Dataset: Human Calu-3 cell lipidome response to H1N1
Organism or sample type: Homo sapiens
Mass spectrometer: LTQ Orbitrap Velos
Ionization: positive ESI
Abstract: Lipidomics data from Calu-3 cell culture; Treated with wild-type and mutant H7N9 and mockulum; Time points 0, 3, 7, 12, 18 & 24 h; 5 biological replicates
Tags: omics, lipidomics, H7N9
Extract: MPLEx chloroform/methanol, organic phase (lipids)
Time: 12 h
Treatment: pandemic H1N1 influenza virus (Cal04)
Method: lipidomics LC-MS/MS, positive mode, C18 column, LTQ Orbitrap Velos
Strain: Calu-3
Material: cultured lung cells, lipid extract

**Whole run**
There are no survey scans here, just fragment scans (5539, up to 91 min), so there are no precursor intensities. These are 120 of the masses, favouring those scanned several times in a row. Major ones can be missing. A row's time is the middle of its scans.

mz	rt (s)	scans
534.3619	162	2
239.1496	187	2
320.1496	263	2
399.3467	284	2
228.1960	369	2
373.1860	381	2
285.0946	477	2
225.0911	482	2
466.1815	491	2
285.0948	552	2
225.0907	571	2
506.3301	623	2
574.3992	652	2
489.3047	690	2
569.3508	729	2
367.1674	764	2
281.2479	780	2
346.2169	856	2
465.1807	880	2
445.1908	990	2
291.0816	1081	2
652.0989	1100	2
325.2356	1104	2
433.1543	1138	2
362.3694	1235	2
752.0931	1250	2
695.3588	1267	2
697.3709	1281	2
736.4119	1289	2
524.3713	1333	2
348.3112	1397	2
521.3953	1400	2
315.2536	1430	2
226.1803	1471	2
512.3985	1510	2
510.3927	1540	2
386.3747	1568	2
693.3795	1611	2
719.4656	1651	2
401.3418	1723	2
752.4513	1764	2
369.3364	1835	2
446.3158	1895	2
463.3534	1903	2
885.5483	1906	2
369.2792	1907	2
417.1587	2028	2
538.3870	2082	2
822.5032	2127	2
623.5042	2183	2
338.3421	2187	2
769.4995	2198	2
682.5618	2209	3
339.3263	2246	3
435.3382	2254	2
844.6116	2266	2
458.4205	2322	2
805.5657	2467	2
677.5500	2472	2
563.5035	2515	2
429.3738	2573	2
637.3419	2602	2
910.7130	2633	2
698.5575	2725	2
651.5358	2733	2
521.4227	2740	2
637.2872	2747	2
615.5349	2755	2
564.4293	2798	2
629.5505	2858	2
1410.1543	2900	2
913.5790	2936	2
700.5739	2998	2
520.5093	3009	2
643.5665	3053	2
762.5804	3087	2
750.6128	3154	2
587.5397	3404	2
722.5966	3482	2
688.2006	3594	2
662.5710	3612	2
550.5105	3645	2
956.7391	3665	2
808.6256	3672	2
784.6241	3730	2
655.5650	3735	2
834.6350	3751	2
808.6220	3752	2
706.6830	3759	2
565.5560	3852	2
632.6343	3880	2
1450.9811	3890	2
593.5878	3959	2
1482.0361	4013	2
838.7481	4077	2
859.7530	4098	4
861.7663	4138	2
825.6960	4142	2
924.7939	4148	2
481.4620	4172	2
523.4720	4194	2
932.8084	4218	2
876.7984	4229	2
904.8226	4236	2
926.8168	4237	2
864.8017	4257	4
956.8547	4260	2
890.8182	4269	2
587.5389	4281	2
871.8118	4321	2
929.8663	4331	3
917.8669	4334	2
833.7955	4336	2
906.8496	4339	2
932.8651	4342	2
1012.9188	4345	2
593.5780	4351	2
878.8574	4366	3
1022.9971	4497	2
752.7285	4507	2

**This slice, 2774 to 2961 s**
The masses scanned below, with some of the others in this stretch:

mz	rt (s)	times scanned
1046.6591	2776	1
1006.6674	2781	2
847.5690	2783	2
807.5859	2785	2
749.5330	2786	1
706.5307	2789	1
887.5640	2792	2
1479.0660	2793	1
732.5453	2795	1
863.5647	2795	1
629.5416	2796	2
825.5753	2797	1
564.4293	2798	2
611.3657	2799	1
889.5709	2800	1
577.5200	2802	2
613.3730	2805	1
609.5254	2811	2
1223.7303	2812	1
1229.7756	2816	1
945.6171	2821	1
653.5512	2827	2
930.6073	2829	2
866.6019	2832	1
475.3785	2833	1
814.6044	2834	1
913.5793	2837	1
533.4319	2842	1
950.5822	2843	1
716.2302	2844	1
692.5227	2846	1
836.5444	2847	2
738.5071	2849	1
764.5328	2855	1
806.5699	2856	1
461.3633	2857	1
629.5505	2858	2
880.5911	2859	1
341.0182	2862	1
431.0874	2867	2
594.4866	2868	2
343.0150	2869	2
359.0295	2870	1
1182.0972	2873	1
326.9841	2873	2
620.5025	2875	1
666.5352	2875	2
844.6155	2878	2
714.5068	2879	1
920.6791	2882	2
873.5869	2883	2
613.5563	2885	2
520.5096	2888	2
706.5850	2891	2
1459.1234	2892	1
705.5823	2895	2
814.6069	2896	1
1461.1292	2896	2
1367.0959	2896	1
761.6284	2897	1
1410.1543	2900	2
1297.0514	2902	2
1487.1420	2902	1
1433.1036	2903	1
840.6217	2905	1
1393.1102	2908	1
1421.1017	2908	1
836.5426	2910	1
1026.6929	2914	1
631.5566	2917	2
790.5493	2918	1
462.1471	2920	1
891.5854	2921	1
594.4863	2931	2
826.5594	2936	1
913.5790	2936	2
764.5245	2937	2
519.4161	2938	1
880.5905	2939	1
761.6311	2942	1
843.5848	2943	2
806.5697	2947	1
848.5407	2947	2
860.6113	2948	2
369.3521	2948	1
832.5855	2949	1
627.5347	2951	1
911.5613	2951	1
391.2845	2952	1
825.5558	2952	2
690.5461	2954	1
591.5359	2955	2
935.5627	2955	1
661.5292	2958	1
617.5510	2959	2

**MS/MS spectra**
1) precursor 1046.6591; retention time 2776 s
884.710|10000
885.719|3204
Tentative composition C52H97NNaO18+. A better scan would help confirm this.

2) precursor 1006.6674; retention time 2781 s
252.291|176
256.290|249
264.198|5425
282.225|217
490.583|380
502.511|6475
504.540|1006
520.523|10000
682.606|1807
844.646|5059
Tentative composition C52H96NO17+. A better scan would help confirm this.

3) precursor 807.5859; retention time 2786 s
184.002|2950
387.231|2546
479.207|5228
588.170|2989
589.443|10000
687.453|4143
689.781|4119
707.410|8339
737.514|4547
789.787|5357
Tentative composition C42H84N2O10P+. A better scan would help confirm this.

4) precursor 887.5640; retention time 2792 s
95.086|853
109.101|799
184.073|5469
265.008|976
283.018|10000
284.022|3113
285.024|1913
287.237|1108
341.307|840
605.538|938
Fragments with one fitting formula: 109.101 C8H13+, 95.086 C7H11+. No formula scored well. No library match.

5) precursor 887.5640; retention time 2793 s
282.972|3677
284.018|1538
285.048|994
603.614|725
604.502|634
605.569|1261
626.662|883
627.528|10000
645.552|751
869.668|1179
A weak lead: PI 38:4, C47H83O13P, [M+H]+. A better scan would help confirm this.
Fragment ions:
284.018 C11H8O9+•
605.569 C43H73O+

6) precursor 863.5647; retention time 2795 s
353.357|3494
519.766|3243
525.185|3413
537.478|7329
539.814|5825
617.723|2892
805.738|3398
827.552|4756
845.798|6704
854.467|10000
Tentative composition C45H84O13P+. A better scan would help confirm this. Much of the strong signal is not assigned to this ion.

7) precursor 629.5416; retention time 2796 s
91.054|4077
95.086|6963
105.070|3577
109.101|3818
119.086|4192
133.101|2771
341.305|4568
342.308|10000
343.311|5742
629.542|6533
Fragments with one fitting formula: 133.101 C10H13+, 119.086 C9H11+, 109.101 C8H13+, 105.070 C8H9+, 95.086 C7H11+, 91.054 C7H7+. Commonly read as 91.054 (benzyl or tropylium), though other structures fit. No formula scored well. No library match.

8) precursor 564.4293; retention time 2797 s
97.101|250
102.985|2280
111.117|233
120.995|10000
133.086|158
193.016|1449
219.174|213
Likely formula C30H58O6S ([M+NH4]+, ion C30H62NO6S+).
Fragment ions:
102.985 C3H3O2S+
120.995 C3H5O3S+
193.016 C6H9O5S+
Ranked candidates for C30H58O6S [M+NH4]+:
Propanoic acid, 3,3'-sulfonylbis-, didodecyl ester, CCCCCCCCCCCCOC(=O)CCS(=O)(=O)CCC(=O)OCCCCCCCCCCCC, p=46%
not listed, p=54%

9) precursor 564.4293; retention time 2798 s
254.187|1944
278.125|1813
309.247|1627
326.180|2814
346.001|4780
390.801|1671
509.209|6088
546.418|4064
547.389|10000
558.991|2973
Composition C30H62NO6S+; not identified further. A better scan would help confirm this.

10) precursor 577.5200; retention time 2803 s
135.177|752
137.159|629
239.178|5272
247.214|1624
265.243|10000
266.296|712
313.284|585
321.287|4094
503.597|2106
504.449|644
Composition C37H69O4+; not identified further. A better scan would help confirm this.

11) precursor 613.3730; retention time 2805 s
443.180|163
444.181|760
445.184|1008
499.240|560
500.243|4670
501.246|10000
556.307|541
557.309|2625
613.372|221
Precursor loses C4H8 to 557.309. Tentative formulas, best first: C36H53O8+ 0.41. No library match.

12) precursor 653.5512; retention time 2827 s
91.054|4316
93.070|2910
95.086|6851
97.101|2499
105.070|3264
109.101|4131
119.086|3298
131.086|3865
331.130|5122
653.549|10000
Composition C43H73O4+; not identified further.
Fragment ions:
91.054 C7H7+
93.070 C7H9+
95.086 C7H11+
97.101 C7H13+
105.070 C8H9+
109.101 C8H13+
119.086 C9H11+
131.086 C10H11+
653.549 precursor

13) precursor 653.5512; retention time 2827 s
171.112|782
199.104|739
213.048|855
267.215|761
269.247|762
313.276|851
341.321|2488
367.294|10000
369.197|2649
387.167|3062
Composition C43H73O4+; not identified further. A better scan would help confirm this. Much of the strong signal is not assigned to this ion.

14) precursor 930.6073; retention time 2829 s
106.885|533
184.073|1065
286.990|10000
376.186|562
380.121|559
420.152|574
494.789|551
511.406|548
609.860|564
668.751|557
A weak lead: PI 40:5, C49H85O13P, [M+NH4]+. A better scan would help confirm this.
Fragment ions:
184.073 C5H15NO4P+

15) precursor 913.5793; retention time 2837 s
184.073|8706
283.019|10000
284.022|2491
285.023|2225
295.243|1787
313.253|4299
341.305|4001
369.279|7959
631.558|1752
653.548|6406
No formula scored well. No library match.

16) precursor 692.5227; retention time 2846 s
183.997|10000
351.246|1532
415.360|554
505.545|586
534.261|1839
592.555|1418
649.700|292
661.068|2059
Tentative composition C37H75NO8P+. A better scan would help confirm this.

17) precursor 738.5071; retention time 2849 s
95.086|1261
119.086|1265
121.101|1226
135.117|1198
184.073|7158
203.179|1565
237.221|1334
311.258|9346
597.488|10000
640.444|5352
Composition C41H73NO8P+; not identified further. Class: Glycerophospholipids.
Fragment ions:
95.086 C7H11+
119.086 C9H11+
121.101 C9H13+
135.117 C10H15+
184.073 C5H15NO4P+
203.179 C15H23+
237.221 C16H29O+
311.258 C19H35O3+
597.488 C39H65O4+
640.444 C36H65O7P+•

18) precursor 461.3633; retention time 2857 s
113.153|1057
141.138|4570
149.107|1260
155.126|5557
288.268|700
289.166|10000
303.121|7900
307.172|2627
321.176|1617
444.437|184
Fragments with one fitting formula: 149.107 C9H13N2+, 141.138 C8H17N2+. No formula scored well. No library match.

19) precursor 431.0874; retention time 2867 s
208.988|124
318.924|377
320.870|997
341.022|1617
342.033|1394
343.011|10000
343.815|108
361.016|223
Reads as inorganic or metal-containing ion. A better scan would help confirm this.

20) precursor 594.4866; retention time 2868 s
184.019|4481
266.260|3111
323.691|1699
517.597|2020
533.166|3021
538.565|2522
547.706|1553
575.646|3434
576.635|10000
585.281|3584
Composition C32H69NO6P+; not identified further. A better scan would help confirm this.

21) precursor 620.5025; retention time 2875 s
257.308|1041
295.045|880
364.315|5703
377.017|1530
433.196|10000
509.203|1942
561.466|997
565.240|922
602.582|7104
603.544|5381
Composition C34H71NO6P+; not identified further. A better scan would help confirm this. Much of the strong signal is not assigned to this ion.

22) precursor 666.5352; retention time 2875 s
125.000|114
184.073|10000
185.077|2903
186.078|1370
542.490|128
Tentative composition C36H75NO7P+. What was isolated is the M+2 isotope of that ion.

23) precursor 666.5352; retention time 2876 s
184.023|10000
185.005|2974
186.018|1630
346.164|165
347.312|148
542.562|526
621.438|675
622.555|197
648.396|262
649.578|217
Tentative composition C36H75NO7P+. What was isolated is the M+2 isotope of that ion.

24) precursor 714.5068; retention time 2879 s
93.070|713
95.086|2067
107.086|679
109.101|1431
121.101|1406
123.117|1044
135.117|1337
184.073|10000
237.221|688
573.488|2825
Composition C39H73NO8P+; not identified further.
Fragment ions:
93.070 C7H9+
95.086 C7H11+
107.086 C8H11+
109.101 C8H13+
121.101 C9H13+
123.117 C9H15+
135.117 C10H15+
184.073 C5H15NO4P+
237.221 C16H29O+
573.488 C37H65O4+

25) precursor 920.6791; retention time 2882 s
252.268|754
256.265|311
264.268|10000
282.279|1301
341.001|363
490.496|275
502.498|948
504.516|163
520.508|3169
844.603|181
Likely formula C48H90N2O13 ([M+NH4]+, ion C48H94N3O13+).
Fragment ions:
252.268 C17H34N+
264.268 C18H34N+
282.279 C18H36NO+
502.498 C34H64NO+
520.508 C34H66NO2+
Ranked candidates for C48H90N2O13 [M+NH4]+:
CCCCCCCCCCCCCC=CC(O)C(COC1OC(CO)C(OC2OC(CO)C(O)C(O)C2NC(C)=O)C(O)C1O)NC(=O)CCCCCCCCCCCCCCC (in silico), p=9%
CCCCCCCCCCCCCC=CC(O)C(COC1OC(CO)C(OC2OC(CO)C(O)C(O)C2O)C(O)C1NC(C)=O)NC(=O)CCCCCCCCCCCCCCC, p=3%
not listed, p=88%

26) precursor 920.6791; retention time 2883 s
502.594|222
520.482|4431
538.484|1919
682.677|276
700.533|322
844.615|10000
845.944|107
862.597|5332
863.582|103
Likely formula C48H90N2O13 ([M+NH4]+, ion C48H94N3O13+). A better scan would help confirm this.
Fragment ions:
520.482 C32H62N3O2+
538.484 C33H64NO4+
844.615 C46H86NO12+
862.597 C44H84N3O13+

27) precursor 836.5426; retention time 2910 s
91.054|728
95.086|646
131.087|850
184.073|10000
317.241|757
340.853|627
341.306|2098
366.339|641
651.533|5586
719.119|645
Lipid: PS 40:6 (C46H78NO10P, [M+H]+).
Fragment ions:
91.054 C7H7+
95.086 C7H11+
341.306 C21H41O3+
366.339 C23H44NO2+

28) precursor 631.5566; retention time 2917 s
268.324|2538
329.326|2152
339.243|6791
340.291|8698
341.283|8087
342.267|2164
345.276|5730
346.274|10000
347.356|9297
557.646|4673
No formula scored well. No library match.

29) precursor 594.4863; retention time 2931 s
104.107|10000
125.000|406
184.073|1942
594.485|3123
Composition C32H69NO6P+; not identified further.
Fragment ions:
104.107 C5H14NO+
125.000 C2H6O4P+
184.073 C5H15NO4P+
594.485 precursor

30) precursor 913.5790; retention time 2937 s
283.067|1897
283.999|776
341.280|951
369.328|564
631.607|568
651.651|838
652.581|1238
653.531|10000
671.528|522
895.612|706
A weak lead: PI 40:5, C49H85O13P, [M+H]+. A better scan would help confirm this.
Fragment ions:
652.581 C44H76O3+•
671.528 C42H71O6+

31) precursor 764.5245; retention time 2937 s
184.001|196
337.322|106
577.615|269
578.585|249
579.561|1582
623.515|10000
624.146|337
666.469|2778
Tentative composition C43H75NO8P+.
Fragment ions:
623.515 C38H72O4P+

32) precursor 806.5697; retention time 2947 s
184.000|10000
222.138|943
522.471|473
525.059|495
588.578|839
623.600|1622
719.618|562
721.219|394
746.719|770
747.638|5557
Tentative composition C46H81NO8P+.

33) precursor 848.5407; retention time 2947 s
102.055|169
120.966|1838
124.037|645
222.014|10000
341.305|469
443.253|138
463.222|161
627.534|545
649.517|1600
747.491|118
Tentative composition C45H80NNaO10P+.
Fragment ions:
124.037 C4H7NNaO2+
222.014 C4H10NNaO6P+
341.305 C21H41O3+
Ranked candidates for C45H80NO10P [M+Na]+:
CCCCCC=CCC=CCC=CCC=CCCCC(=O)OC(COC(=O)CCCCCCCCCCCCCCCCC)COP(=O)(O)OCCNCC(=O)O, p=37%
not listed, p=63%

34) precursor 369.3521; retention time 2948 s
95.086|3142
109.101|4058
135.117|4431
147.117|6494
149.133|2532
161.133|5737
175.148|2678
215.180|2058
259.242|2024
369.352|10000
Composition C27H45+; not identified further. Class: Steroids and steroid derivatives.
Fragment ions:
95.086 C7H11+
109.101 C8H13+
135.117 C10H15+
147.117 C11H15+
149.133 C11H17+
161.133 C12H17+
175.148 C13H19+
215.180 C16H23+
259.242 C19H31+
369.352 precursor

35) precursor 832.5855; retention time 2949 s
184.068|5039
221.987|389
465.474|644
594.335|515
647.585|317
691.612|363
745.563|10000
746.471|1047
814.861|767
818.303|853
Composition C48H83NO8P+; not identified further.

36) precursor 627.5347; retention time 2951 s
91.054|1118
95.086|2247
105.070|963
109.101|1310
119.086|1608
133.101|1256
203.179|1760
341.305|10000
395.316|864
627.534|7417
Tentative composition C41H71O4+.
Fragment ions:
91.054 C7H7+
95.086 C7H11+
105.070 C8H9+
109.101 C8H13+
119.086 C9H11+
133.101 C10H13+
203.179 C15H23+
341.305 C21H41O3+
395.316 C24H43O4+
627.534 precursor

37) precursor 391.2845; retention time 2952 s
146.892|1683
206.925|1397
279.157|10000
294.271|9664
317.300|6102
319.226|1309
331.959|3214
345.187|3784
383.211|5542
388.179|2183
Likely formula C24H38O4 ([M+H]+, ion C24H39O4+).

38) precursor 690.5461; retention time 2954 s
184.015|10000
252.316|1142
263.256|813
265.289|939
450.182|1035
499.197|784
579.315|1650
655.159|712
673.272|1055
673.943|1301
Likely the lipid PC O-30:1 (C38H76NO7P, [M+H]+). A better scan would help confirm this.
Fragment ions:
184.015 C7H7NO3P+
265.289 C19H37+

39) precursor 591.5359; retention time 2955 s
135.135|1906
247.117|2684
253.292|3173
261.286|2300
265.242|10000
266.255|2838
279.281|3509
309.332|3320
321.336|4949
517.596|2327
Composition C38H71O4+; not identified further. A better scan would help confirm this.

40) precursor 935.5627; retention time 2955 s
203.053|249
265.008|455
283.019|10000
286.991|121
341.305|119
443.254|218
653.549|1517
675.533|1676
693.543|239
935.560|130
[M+Na]+ of PI 40:5, C49H85O13P.
Fragment ions:
265.008 C6H11NaO8P+
283.019 C6H13NaO9P+
935.560 precursor

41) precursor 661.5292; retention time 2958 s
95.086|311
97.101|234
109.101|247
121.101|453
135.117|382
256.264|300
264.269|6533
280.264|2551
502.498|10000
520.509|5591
Likely the lipid PE-Cer 34:1;O2 (C36H73N2O6P, [M+H]+).
Fragment ions:
121.101 C9H13+
264.269 C18H34N+
280.264 C18H34NO+
502.498 C34H64NO+
520.509 C34H66NO2+

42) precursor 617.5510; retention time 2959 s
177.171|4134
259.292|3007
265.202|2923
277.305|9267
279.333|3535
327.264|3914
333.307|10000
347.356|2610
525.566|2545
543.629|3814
Composition C40H73O4+; not identified further. A better scan would help confirm this.

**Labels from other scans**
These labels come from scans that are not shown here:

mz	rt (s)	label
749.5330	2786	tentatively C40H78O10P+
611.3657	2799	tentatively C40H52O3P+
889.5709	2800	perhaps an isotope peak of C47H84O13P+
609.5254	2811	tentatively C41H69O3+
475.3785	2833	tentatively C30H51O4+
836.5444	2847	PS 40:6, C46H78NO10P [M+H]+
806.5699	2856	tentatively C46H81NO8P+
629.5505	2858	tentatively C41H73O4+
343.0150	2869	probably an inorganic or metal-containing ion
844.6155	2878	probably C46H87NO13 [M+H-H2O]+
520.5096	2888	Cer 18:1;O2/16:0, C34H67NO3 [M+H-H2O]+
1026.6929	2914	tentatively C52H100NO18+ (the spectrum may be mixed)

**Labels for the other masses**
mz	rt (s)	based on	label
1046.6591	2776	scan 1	tentatively C52H97NNaO18+
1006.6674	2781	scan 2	tentatively C52H96NO17+
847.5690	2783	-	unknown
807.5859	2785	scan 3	tentatively C42H84N2O10P+
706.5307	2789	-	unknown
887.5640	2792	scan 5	tentatively PI 38:4, C47H83O13P [M+H]+
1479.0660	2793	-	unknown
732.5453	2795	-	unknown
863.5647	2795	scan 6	tentatively C45H84O13P+ (the spectrum may be mixed)
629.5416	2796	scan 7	unknown
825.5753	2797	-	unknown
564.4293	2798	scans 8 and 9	probably C30H58O6S [M+NH4]+
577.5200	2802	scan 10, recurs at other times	probably C37H69O4+ (perhaps background, or a peak's tail)
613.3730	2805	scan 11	unknown
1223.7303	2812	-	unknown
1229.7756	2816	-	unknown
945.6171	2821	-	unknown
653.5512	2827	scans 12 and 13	C43H73O4+
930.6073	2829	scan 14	tentatively PI 40:5, C49H85O13P [M+NH4]+
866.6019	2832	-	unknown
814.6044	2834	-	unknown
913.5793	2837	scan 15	unknown
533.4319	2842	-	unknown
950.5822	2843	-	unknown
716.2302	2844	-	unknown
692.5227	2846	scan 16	tentatively C37H75NO8P+
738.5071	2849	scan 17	C41H73NO8P+
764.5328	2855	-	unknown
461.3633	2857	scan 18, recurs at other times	unknown (perhaps background, or a peak's tail)
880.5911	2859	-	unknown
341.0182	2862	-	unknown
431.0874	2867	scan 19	probably an inorganic or metal-containing ion
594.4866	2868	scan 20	probably C32H69NO6P+
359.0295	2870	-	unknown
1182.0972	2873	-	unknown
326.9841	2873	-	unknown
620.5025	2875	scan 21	probably C34H71NO6P+ (the spectrum may be mixed)
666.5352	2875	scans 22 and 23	perhaps an isotope peak of C36H75NO7P+
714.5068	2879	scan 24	C39H73NO8P+
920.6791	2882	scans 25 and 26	probably C48H90N2O13 [M+NH4]+
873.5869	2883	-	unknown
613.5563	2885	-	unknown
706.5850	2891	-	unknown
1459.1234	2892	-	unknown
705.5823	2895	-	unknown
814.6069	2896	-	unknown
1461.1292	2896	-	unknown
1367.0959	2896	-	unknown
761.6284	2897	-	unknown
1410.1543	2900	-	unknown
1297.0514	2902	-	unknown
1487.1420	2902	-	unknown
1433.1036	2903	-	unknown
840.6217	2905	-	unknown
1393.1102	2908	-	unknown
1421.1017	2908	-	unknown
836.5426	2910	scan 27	PS 40:6, C46H78NO10P [M+H]+
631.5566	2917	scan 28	unknown
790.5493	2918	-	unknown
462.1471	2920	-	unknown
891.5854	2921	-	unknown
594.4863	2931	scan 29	C32H69NO6P+
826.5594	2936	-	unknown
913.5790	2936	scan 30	tentatively PI 40:5, C49H85O13P [M+H]+
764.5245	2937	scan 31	tentatively C43H75NO8P+
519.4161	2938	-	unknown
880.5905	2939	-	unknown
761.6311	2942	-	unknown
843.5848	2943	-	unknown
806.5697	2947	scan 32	tentatively C46H81NO8P+
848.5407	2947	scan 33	tentatively C45H80NNaO10P+
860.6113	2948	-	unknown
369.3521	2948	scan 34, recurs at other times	C27H45+ (perhaps background, or a peak's tail)
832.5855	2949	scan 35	probably C48H83NO8P+
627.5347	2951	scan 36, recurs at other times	tentatively C41H71O4+ (perhaps background, or a peak's tail)
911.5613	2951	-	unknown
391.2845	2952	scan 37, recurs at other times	probably C24H38O4 [M+H]+ (perhaps background, or a peak's tail)
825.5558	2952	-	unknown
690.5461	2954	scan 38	likely PC O-30:1, C38H76NO7P [M+H]+
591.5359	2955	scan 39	probably C38H71O4+
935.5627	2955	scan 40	PI 40:5, C49H85O13P [M+Na]+
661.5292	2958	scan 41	likely PE-Cer 34:1;O2, C36H73N2O6P [M+H]+
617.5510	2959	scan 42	probably C40H73O4+